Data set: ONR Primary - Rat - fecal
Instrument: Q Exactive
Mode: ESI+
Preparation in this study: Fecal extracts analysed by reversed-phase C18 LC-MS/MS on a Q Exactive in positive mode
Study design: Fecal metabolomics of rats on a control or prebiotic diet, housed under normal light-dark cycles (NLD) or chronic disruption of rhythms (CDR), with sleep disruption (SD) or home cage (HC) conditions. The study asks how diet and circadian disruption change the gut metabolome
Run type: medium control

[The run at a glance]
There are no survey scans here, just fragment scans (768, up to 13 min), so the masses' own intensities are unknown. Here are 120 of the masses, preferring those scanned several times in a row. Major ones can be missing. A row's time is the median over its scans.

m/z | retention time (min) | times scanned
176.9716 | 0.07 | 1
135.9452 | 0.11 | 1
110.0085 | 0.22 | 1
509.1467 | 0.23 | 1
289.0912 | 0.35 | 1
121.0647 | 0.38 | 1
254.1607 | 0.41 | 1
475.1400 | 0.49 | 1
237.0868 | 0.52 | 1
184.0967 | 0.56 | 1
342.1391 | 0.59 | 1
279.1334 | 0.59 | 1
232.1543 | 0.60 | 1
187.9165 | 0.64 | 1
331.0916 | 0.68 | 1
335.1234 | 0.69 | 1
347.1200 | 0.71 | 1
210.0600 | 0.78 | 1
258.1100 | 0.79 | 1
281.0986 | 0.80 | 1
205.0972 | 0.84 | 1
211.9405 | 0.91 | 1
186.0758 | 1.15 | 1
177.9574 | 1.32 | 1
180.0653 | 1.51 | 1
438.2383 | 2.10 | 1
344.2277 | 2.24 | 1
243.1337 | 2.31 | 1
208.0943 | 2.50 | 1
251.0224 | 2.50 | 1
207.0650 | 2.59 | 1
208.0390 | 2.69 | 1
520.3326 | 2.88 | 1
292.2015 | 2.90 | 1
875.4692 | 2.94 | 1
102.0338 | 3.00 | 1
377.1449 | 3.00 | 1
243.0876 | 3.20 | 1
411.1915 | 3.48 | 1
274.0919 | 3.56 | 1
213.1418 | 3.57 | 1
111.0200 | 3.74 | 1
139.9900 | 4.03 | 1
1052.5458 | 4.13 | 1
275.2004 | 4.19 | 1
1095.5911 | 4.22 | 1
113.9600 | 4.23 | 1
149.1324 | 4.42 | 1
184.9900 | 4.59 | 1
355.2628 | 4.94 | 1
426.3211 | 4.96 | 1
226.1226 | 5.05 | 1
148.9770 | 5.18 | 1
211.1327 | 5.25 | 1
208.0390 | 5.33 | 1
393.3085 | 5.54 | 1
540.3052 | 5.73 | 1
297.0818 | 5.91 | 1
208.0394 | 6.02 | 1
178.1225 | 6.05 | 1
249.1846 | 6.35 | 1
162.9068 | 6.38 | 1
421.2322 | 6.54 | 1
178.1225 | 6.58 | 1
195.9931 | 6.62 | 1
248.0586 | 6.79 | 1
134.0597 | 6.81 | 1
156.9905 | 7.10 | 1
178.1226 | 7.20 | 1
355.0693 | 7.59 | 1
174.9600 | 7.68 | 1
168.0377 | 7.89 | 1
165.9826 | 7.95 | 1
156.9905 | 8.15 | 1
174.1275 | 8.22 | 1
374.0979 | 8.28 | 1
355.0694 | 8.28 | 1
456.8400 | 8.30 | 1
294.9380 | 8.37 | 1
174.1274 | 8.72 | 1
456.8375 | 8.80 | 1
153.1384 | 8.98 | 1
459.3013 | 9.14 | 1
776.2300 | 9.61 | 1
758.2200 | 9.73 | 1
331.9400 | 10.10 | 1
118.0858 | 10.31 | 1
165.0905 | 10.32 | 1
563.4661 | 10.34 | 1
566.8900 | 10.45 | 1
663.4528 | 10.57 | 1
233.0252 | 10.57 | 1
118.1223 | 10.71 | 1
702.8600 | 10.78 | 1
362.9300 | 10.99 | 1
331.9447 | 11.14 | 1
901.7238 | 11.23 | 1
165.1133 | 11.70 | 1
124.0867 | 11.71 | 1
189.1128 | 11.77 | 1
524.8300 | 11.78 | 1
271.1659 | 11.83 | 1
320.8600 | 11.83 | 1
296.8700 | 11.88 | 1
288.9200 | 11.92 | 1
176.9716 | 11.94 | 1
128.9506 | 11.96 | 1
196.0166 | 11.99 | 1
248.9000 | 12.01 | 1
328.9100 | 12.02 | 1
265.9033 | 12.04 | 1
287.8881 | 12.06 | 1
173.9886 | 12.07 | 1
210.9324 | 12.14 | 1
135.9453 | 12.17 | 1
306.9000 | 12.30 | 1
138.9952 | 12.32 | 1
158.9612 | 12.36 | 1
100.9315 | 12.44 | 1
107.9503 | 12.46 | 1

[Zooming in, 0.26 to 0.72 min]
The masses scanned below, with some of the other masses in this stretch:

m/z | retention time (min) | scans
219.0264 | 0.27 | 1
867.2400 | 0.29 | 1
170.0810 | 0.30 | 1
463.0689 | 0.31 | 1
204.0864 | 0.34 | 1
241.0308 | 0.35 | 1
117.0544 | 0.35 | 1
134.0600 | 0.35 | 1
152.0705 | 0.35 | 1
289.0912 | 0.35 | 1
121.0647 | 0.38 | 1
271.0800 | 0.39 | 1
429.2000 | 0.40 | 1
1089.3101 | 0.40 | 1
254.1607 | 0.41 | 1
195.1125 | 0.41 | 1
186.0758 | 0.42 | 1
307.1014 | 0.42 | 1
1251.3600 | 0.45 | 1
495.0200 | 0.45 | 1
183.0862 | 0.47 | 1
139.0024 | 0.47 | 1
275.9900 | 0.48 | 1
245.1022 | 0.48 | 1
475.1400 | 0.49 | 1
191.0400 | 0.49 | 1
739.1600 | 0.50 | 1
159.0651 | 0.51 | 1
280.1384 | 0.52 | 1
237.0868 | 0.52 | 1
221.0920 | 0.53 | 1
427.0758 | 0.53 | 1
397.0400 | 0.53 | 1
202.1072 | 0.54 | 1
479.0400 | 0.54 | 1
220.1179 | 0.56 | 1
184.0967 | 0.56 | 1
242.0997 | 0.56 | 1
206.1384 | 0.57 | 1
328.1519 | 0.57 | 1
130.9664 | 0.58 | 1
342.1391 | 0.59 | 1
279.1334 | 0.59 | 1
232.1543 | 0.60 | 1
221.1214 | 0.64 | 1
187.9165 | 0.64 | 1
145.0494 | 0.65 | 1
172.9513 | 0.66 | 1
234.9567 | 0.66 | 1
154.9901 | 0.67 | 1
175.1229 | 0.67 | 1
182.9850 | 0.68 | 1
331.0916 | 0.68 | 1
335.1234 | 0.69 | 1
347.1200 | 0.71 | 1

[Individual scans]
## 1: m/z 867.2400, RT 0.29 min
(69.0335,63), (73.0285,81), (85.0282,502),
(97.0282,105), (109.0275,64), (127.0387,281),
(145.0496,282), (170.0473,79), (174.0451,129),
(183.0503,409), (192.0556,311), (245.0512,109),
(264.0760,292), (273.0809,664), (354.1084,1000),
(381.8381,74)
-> By mass alone: 145.0496 C6H9O4+, 127.0387 C6H7O3+, 97.0282 C5H5O2+, 85.0282 C4H5O2+, 73.0285 C3H5O2+, 69.0335 C4H5O+. No formula scored well. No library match.

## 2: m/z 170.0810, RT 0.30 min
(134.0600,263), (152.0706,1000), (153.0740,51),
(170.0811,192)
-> Best structure, with high confidence: pyridoxine, Cc1ncc(CO)c(CO)c1O (C8H11NO3, [M+H]+). (p = 0.90). Class: Pyridines and derivatives.
Structure candidates for C8H11NO3 [M+H]+, most likely first: pyridoxine, Cc1ncc(CO)c(CO)c1O, p=0.90; none of these, p=0.10
Peak formulas, by exact mass: 134.0600 C8H8NO+ (2 H2O lost); 152.0706 C8H10NO2+ (H2O lost); 170.0811 C8H12NO3+ (precursor)

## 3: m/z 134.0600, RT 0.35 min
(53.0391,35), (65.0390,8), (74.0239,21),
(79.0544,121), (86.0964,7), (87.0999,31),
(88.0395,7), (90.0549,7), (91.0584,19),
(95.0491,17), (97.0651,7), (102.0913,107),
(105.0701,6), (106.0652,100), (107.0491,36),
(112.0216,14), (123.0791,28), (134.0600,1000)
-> Ion formula C8H8NO+; adduct and structure open. May be an in-source fragment. (p = 1.00).
Peak formulas, by exact mass: 53.0391 C4H5+ (C4H3NO lost); 65.0390 C5H5+ (C3H3NO lost); 79.0544 C6H7+ (C2HNO lost); 95.0491 C6H7O+ (C2HN lost); 106.0652 C7H8N+ (CO lost); 107.0491 C7H7O+ (HCN lost); 134.0600 C8H8NO+ (precursor)

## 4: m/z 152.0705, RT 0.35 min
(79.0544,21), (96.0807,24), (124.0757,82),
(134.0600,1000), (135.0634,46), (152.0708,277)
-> Appears at about the same time as scan 2, and the two masses fit one molecule, C8H11NO3, as [M+H]+ there and [M+H-H2O]+ here. The ion is then C8H10NO2+.
Peak formulas, by exact mass: 124.0757 C7H10NO+ (CO lost); 134.0600 C8H8NO+ (H2O lost); 152.0708 C8H10NO2+ (precursor)

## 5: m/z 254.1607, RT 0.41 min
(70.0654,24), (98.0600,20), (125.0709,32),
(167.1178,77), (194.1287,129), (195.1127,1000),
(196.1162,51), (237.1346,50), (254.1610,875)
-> Tentatively Verpacamide A, NC(N)=NCCCC1NC(=O)C2CCCN2C1=O or a related isomer (C11H19N5O2, [M+H]+). (p = 0.51). Class: Carboxylic acids and derivatives.
Peak formulas, by exact mass: 167.1178 C9H15N2O+ (C2H5N3O lost); 194.1287 C10H16N3O+ (CH4N2O lost); 195.1127 C10H15N2O2+ (CH5N3 lost); 237.1346 C11H17N4O2+ (NH3 lost); 254.1610 C11H20N5O2+ (precursor)

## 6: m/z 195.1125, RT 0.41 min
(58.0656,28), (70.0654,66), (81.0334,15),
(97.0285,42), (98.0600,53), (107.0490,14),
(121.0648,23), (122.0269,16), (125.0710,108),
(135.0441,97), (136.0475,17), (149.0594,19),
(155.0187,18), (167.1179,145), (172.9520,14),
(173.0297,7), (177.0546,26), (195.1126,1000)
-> Tentatively O=C1C2CCCN2C(=O)C2CCCN12 or a related isomer (C10H14N2O2, [M+H]+). (p = 0.52).
Peak formulas, by exact mass: 58.0656 C3H8N+; 70.0654 C4H8N+; 81.0334 C5H5O+; 97.0285 C5H5O2+ (C5H10N2 lost); 98.0600 C5H8NO+ (C5H7NO lost); 107.0490 C7H7O+ (C3H8N2O lost); 121.0648 C8H9O+ (C2H6N2O lost); 125.0710 C6H9N2O+ (C4H6O lost); 135.0441 C8H7O2+ (C2H8N2 lost); 149.0594 C9H9O2+ (CH6N2 lost); 167.1179 C9H15N2O+ (CO lost); 195.1126 C10H15N2O2+ (precursor)

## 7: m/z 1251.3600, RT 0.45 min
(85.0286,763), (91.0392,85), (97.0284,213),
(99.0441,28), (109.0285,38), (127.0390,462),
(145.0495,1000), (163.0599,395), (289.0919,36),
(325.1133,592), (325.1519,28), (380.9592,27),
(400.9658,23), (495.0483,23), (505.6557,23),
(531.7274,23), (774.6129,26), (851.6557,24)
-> By mass alone: 163.0599 C6H11O5+, 145.0495 C6H9O4+, 127.0390 C6H7O3+, 97.0284 C5H5O2+, 91.0392 C3H7O3+, 85.0286 C4H5O2+. Possible markers: 163.0599 (hexose oxonium). No formula scored well. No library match.

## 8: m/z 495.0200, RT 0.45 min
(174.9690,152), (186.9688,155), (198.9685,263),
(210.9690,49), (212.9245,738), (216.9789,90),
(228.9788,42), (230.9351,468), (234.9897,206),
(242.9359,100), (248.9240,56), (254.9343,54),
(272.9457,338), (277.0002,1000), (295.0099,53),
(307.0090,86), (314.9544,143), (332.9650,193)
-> Likely inorganic or metal-containing ion. (p = 0.80)

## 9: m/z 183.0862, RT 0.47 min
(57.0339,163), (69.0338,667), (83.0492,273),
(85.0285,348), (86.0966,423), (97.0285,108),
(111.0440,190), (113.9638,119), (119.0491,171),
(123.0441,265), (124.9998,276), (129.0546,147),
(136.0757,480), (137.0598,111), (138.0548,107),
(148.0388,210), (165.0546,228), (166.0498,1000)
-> Neutral losses: 3 H2O to 129.0546. By mass alone: 138.0548 C7H8NO2+, 57.0339 C3H5O+. No formula scored well. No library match.

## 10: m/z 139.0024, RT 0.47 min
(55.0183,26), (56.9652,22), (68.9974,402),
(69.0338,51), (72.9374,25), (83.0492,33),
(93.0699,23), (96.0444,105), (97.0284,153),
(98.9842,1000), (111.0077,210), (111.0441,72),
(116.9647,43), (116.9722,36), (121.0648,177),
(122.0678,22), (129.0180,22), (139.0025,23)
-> Tentative composition C6H3O4+. Much of the strong signal is not assigned to this ion.

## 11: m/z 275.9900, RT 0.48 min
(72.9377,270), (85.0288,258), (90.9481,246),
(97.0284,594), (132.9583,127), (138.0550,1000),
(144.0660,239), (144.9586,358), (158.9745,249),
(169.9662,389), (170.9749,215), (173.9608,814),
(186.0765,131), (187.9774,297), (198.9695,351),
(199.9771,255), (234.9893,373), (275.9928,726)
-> Likely inorganic or metal-containing ion. (p = 0.80)

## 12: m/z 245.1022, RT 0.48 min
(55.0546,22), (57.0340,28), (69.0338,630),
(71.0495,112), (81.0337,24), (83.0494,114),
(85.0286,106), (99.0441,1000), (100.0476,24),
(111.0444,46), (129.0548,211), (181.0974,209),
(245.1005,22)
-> Tentative composition C11H17O6+. (p = 0.57).
Structure candidates for C11H16O6 [M+H]+, most likely first: C=C(O)CCC(=O)OC1COC2C(O)COC12, p=0.18; none of these, p=0.82
Peak formulas, by exact mass: 69.0338 C4H5O+; 71.0495 C4H7O+; 83.0494 C5H7O+; 85.0286 C4H5O2+; 99.0441 C5H7O2+; 111.0444 C6H7O2+; 129.0548 C6H9O3+; 245.1005 C11H17O6+ (precursor)

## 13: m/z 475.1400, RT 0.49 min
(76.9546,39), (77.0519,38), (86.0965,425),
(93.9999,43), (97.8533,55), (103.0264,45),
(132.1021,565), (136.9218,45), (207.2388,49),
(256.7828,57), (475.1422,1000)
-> By mass alone: 132.1021 C6H14NO2+, 86.0965 C5H12N+. Possible markers: 86.0965 (leucine or isoleucine immonium). No formula scored well. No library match.

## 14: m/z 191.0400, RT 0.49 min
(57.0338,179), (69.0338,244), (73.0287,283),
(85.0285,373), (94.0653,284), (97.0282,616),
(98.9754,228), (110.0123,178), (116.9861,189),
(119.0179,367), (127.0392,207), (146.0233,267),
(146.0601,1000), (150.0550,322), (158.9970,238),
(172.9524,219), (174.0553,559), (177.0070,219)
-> No formula scored well. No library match.

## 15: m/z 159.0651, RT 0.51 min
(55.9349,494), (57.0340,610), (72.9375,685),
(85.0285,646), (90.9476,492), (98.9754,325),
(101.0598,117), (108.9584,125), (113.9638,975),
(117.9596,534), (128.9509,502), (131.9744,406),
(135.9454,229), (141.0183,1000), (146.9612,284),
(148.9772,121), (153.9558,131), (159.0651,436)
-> Tentative composition C7H11O4+. This scan alone may not settle the call. Much of the strong signal is not assigned to this ion.

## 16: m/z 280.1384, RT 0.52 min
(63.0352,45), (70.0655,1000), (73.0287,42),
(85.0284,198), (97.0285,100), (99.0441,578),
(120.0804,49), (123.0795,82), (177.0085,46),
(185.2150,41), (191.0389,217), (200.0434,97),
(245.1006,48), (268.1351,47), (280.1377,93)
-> Candidate ion formulas, none certain: C11H22NO7+ 0.57. Assuming C11H22NO7+: assigned product ions: 99.0441 C5H7O2+, 97.0285 C5H5O2+, 85.0284 C4H5O2+, 73.0287 C3H5O2+. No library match.

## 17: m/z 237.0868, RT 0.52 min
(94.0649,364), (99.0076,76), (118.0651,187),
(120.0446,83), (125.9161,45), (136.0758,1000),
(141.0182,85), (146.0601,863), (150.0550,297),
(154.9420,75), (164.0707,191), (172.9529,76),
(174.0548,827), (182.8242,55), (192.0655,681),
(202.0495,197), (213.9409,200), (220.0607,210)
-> C11H12N2O4, seen as [M+H]+. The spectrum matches Formylkynurenine, OC(=O)C(N)CC(=O)c1ccccc1NC=O (MSI level 2). Stereochemistry is not determined. Class: Organic oxygen compounds / Organooxygen compounds.
Peak formulas, by exact mass: 94.0649 C6H8N+; 99.0076 C4H3O3+; 118.0651 C8H8N+; 120.0446 C7H6NO+ from *c1ccccc1NC=O; 136.0758 C8H10NO+; 146.0601 C9H8NO+ (C2H5NO3 lost); 150.0550 C8H8NO2+ from *C(=O)c1ccccc1NC=O; 164.0707 C9H10NO2+ from *CC(=O)c1ccccc1NC=O; 174.0548 C10H8NO2+ (CH5NO2 lost); 192.0655 C10H10NO3+ (CH3NO lost); 202.0495 C11H8NO3+ (H2O + NH3 lost); 220.0607 C11H10NO4+ (NH3 lost)

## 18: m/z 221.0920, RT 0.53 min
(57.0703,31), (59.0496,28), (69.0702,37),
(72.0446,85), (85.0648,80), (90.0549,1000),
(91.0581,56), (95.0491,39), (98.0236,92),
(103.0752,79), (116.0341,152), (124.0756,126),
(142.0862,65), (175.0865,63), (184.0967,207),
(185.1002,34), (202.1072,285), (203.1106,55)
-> Tentative composition C11H13N2O3+. (p = 0.69).
Structure candidates for C11H12N2O3 [M+H]+, most likely first: Oxindolylalanine, NC(CC1C(=O)Nc2ccccc21)C(=O)O, p=0.15; none of these, p=0.85
Peak formulas, by exact mass: 72.0446 C3H6NO+; 85.0648 C5H9O+; 90.0549 C3H8NO2+; 98.0236 C4H4NO2+; 116.0341 C4H6NO3+; 124.0756 C7H10NO+ (C4H3NO2 lost); 175.0865 C10H11N2O+ (CH2O2 lost)

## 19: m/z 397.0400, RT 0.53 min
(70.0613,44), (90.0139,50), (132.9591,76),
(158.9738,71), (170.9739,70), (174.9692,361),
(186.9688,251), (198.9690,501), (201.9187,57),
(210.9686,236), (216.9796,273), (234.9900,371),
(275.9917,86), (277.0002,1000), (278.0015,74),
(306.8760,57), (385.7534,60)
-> Likely inorganic or metal-containing ion. (p = 0.80)

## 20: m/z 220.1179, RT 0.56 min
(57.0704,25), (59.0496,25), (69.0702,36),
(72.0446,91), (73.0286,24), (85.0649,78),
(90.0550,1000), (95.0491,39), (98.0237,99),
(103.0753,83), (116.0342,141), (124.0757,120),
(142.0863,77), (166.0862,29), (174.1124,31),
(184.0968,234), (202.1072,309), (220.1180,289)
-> Neutral formula C9H17NO5 ([M+H]+); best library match pantothenic acid, SMILES C(O)C(C)(C)C(O)C(=O)NCCC(=O)O. No standard was run, so an isomer is possible.
Peak formulas, by exact mass: 57.0704 C4H9+; 59.0496 C3H7O+; 69.0702 C5H9+; 72.0446 C3H6NO+; 73.0286 C3H5O2+; 85.0649 C5H9O+; 90.0550 C3H8NO2+; 95.0491 C6H7O+; 98.0237 C4H4NO2+; 103.0753 C5H11O2+ from *C(O)C(C)(C)CO; 116.0342 C4H6NO3+ from *C(=O)NCCC(=O)O; 124.0757 C7H10NO+; 142.0863 C7H12NO2+ (C2H6O3 lost); 166.0862 C9H12NO2+ (3 H2O lost); 174.1124 C8H16NO3+ (CH2O2 lost); 184.0968 C9H14NO3+ (2 H2O lost); 202.1072 C9H16NO4+ (H2O lost); 220.1180 C9H18NO5+ (precursor)

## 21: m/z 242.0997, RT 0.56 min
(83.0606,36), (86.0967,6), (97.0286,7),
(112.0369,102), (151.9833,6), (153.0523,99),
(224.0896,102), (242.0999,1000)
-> Appears at about the same time as scan 20, and together they fit one molecule, C9H17NO5, as [M+H]+ there and [M+Na]+ here. [M+Na]+ of C9H17NO5, probably pantothenic acid, CC(C)(CO)C(O)C(=O)NCCC(=O)O. (p = 0.84).
Structure candidates for C9H17NO5 [M+Na]+, most likely first: pantothenic acid, CC(C)(CO)C(O)C(=O)NCCC(=O)O, p=0.84; none of these, p=0.16
Peak formulas, by exact mass: 86.0967 C5H12N+; 97.0286 C5H5O2+; 112.0369 C3H7NNaO2+; 153.0523 C6H10NaO3+ (C3H7NO2 lost); 224.0896 C9H15NNaO4+ (H2O lost); 242.0999 C9H17NNaO5+ (precursor)

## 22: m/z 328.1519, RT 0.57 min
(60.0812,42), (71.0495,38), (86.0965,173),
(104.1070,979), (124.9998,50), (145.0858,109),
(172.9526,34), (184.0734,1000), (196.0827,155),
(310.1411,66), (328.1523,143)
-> A weak lead: LPC 4:0, C12H26NO7P, [M+H]+. (p = 0.62).
Peak formulas, by exact mass: 60.0812 C3H10N+; 86.0965 C5H12N+; 104.1070 C5H14NO+; 124.9998 C2H6O4P+; 145.0858 C7H13O3+; 184.0734 C5H15NO4P+; 310.1411 C12H25NO6P+ (H2O lost); 328.1523 C12H27NO7P+ (precursor)

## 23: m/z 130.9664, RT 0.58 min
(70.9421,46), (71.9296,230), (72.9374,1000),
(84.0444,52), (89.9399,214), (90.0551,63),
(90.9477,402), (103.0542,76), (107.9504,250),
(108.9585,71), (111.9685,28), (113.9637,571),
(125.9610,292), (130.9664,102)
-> Likely inorganic or metal-containing ion. (p = 0.80)

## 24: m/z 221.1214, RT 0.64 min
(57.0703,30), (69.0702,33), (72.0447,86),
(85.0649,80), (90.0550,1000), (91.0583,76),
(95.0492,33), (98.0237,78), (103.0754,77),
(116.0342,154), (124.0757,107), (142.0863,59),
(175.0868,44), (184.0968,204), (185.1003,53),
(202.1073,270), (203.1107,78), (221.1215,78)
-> [M+H]+ of C9H17NO5, probably pantothenic acid, CC(C)(CO)C(O)C(=O)NCCC(=O)O. The selected precursor is its M+1 isotope peak. (p = 0.81)

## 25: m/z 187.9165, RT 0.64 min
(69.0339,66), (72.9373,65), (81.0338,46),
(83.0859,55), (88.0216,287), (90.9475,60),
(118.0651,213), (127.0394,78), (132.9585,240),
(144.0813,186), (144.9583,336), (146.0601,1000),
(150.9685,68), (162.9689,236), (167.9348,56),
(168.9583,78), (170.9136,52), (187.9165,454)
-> No formula scored well. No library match.

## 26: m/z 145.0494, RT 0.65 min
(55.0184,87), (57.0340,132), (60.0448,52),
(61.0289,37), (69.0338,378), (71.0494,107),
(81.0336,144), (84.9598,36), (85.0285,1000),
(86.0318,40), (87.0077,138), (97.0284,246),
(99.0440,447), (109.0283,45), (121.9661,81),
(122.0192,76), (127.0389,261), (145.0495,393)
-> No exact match. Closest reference: Monomethyl glutaric acid, COC(=O)CCCC(=O)O ([M+H-H2O]+ 129.0546), shifted by +15.9949 (+O). 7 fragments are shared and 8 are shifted. Ion formula C6H9O4+. Reads as an extra oxygen (hydroxylated or oxidized form). The scaffold is a hypothesis.
Peak formulas, by exact mass: 55.0184 C3H3O+ (C3H6O3 lost); 57.0340 C3H5O+ (C3H4O3 lost); 61.0289 C2H5O2+ (C4H4O2 lost); 69.0338 C4H5O+ (C2H4O3 lost); 71.0494 C4H7O+ (C2H2O3 lost); 81.0336 C5H5O+ (CH2O2 + H2O lost); 85.0285 C4H5O2+ (C2H4O2 lost); 97.0284 C5H5O2+ (CH4O2 lost); 99.0440 C5H7O2+ (CH2O2 lost); 127.0389 C6H7O3+ (H2O lost); 145.0495 C6H9O4+ (precursor)

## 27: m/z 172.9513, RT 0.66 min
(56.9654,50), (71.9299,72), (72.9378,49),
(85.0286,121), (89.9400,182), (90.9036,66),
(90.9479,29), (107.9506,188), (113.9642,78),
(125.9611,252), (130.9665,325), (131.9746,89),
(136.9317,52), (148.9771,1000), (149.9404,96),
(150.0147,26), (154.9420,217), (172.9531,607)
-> Likely inorganic or metal-containing ion. (p = 0.80)

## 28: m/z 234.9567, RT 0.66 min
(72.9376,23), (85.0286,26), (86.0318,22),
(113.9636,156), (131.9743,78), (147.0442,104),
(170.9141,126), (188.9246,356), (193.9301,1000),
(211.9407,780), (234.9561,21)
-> Likely inorganic or metal-containing ion. (p = 0.80)

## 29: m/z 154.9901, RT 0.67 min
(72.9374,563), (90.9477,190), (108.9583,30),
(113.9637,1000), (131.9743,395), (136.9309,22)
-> Likely inorganic or metal-containing ion. (p = 0.80)

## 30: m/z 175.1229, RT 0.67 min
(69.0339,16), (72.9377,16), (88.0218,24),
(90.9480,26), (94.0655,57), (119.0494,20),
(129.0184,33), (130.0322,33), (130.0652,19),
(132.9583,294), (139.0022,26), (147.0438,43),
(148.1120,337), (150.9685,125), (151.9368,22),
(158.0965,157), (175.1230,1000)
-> Ion formula C11H15N2+; adduct and structure open. This scan alone may not settle the call. (p = 0.93).
Peak formulas, by exact mass: 94.0655 C6H8N+ (C5H7N lost); 130.0652 C9H8N+ (C2H7N lost); 148.1120 C10H14N+ (HCN lost); 158.0965 C11H12N+ (NH3 lost); 175.1230 C11H15N2+ (precursor)

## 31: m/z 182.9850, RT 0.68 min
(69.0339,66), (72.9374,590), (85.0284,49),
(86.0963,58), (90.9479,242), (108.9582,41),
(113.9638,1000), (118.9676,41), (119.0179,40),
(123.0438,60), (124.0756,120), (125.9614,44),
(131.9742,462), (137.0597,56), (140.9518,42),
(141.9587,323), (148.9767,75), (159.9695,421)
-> Likely inorganic or metal-containing ion. (p = 0.80)

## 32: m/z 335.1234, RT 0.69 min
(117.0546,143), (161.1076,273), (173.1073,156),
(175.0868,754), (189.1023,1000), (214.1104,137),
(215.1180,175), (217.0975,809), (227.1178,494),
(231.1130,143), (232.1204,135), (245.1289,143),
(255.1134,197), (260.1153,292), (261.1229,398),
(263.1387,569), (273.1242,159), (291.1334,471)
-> Tentative composition C16H19N2O6+. (p = 0.83).
Peak formulas, by exact mass: 117.0546 C5H9O3+; 161.1076 C10H13N2+; 173.1073 C11H13N2+; 175.0868 C10H11N2O+; 189.1023 C11H13N2O+; 214.1104 C13H14N2O+•; 215.1180 C13H15N2O+; 217.0975 C12H13N2O2+; 227.1178 C14H15N2O+; 231.1130 C13H15N2O2+; 232.1204 C13H16N2O2+•; 245.1289 C14H17N2O2+ (C2H2O4 lost); 255.1134 C15H15N2O2+ (CH4O4 lost); 260.1153 C14H16N2O3+•; 261.1229 C14H17N2O3+ (C2H2O3 lost); 263.1387 C14H19N2O3+ (C2O3 lost); 273.1242 C15H17N2O3+ (CH2O3 lost); 291.1334 C15H19N2O4+ (CO2 lost)

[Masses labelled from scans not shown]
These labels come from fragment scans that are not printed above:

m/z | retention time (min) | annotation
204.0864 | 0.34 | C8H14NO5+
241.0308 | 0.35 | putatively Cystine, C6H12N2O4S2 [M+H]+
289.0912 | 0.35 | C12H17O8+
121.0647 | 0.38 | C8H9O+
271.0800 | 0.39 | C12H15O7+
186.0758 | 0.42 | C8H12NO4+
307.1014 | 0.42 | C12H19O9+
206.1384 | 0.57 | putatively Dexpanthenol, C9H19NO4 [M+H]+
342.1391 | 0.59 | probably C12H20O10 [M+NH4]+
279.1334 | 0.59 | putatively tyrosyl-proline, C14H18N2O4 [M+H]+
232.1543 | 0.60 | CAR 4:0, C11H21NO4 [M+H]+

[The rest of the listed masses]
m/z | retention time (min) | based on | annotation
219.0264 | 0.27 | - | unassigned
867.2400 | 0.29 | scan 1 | unassigned
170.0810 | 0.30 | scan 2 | pyridoxine, C8H11NO3 [M+H]+
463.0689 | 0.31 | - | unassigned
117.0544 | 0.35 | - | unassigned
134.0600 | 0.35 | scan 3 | C8H8NO+
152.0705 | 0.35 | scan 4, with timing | probably [M+H-H2O]+ of the molecule that gives 170.0810 (pyridoxine)
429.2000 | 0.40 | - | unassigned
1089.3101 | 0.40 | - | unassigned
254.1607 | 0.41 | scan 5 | tentatively Verpacamide A or an isomer, C11H19N5O2 [M+H]+
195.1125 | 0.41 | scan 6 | tentatively O=C1C2CCCN2C(=O)C2CCCN12 or an isomer, C10H14N2O2 [M+H]+
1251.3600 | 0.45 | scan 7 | unassigned
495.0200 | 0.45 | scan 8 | probably an inorganic or metal-containing ion
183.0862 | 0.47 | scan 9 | unassigned
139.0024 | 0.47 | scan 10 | tentatively C6H3O4+ (the spectrum may be mixed)
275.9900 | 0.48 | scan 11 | probably an inorganic or metal-containing ion
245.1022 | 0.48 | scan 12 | tentatively C11H17O6+
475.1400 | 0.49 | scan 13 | unassigned
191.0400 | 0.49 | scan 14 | unassigned
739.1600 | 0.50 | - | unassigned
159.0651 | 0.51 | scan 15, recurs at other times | tentatively C7H11O4+ (the spectrum may be mixed) (perhaps background, or a peak's tail)
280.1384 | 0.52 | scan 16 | unassigned
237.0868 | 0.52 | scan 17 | putatively Formylkynurenine, C11H12N2O4 [M+H]+
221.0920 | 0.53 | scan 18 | tentatively C11H13N2O3+
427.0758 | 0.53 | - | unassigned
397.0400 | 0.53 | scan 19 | probably an inorganic or metal-containing ion
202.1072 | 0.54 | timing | probably [M+H-H2O]+ of the molecule that gives 220.1179 (putatively pantothenic acid)
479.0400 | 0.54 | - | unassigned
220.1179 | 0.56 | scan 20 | putatively pantothenic acid, C9H17NO5 [M+H]+
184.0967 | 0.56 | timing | probably [M+H-2H2O]+ of the molecule that gives 220.1179 (putatively pantothenic acid)
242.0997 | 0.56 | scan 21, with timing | probably [M+Na]+ of the molecule that gives 220.1179 (putatively pantothenic acid)
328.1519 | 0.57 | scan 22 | tentatively LPC 4:0, C12H26NO7P [M+H]+
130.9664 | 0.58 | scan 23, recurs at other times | probably an inorganic or metal-containing ion (perhaps background, or a peak's tail)
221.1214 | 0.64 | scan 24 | perhaps an isotope peak of C9H18NO5+
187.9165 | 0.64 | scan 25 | unassigned
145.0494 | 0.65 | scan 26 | C6H9O4+
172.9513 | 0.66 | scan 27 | probably an inorganic or metal-containing ion
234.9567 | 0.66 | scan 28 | probably an inorganic or metal-containing ion
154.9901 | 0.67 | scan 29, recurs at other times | probably an inorganic or metal-containing ion (perhaps background, or a peak's tail)
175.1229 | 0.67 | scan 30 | probably C11H15N2+
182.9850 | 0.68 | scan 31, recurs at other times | probably an inorganic or metal-containing ion (perhaps background, or a peak's tail)
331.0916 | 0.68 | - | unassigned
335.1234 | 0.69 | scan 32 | tentatively C16H19N2O6+
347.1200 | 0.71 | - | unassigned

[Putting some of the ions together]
- At 0.30 min, 2 masses probably come from one molecule, pyridoxine (C8H11NO3): 170.0810 [M+H]+ and 152.0705 [M+H-H2O]+.
- At 0.56 min, 4 masses probably come from one molecule, putatively pantothenic acid (C9H17NO5): 220.1179 [M+H]+, 242.0997 [M+Na]+, 202.1072 [M+H-H2O]+ and 184.0967 [M+H-2H2O]+.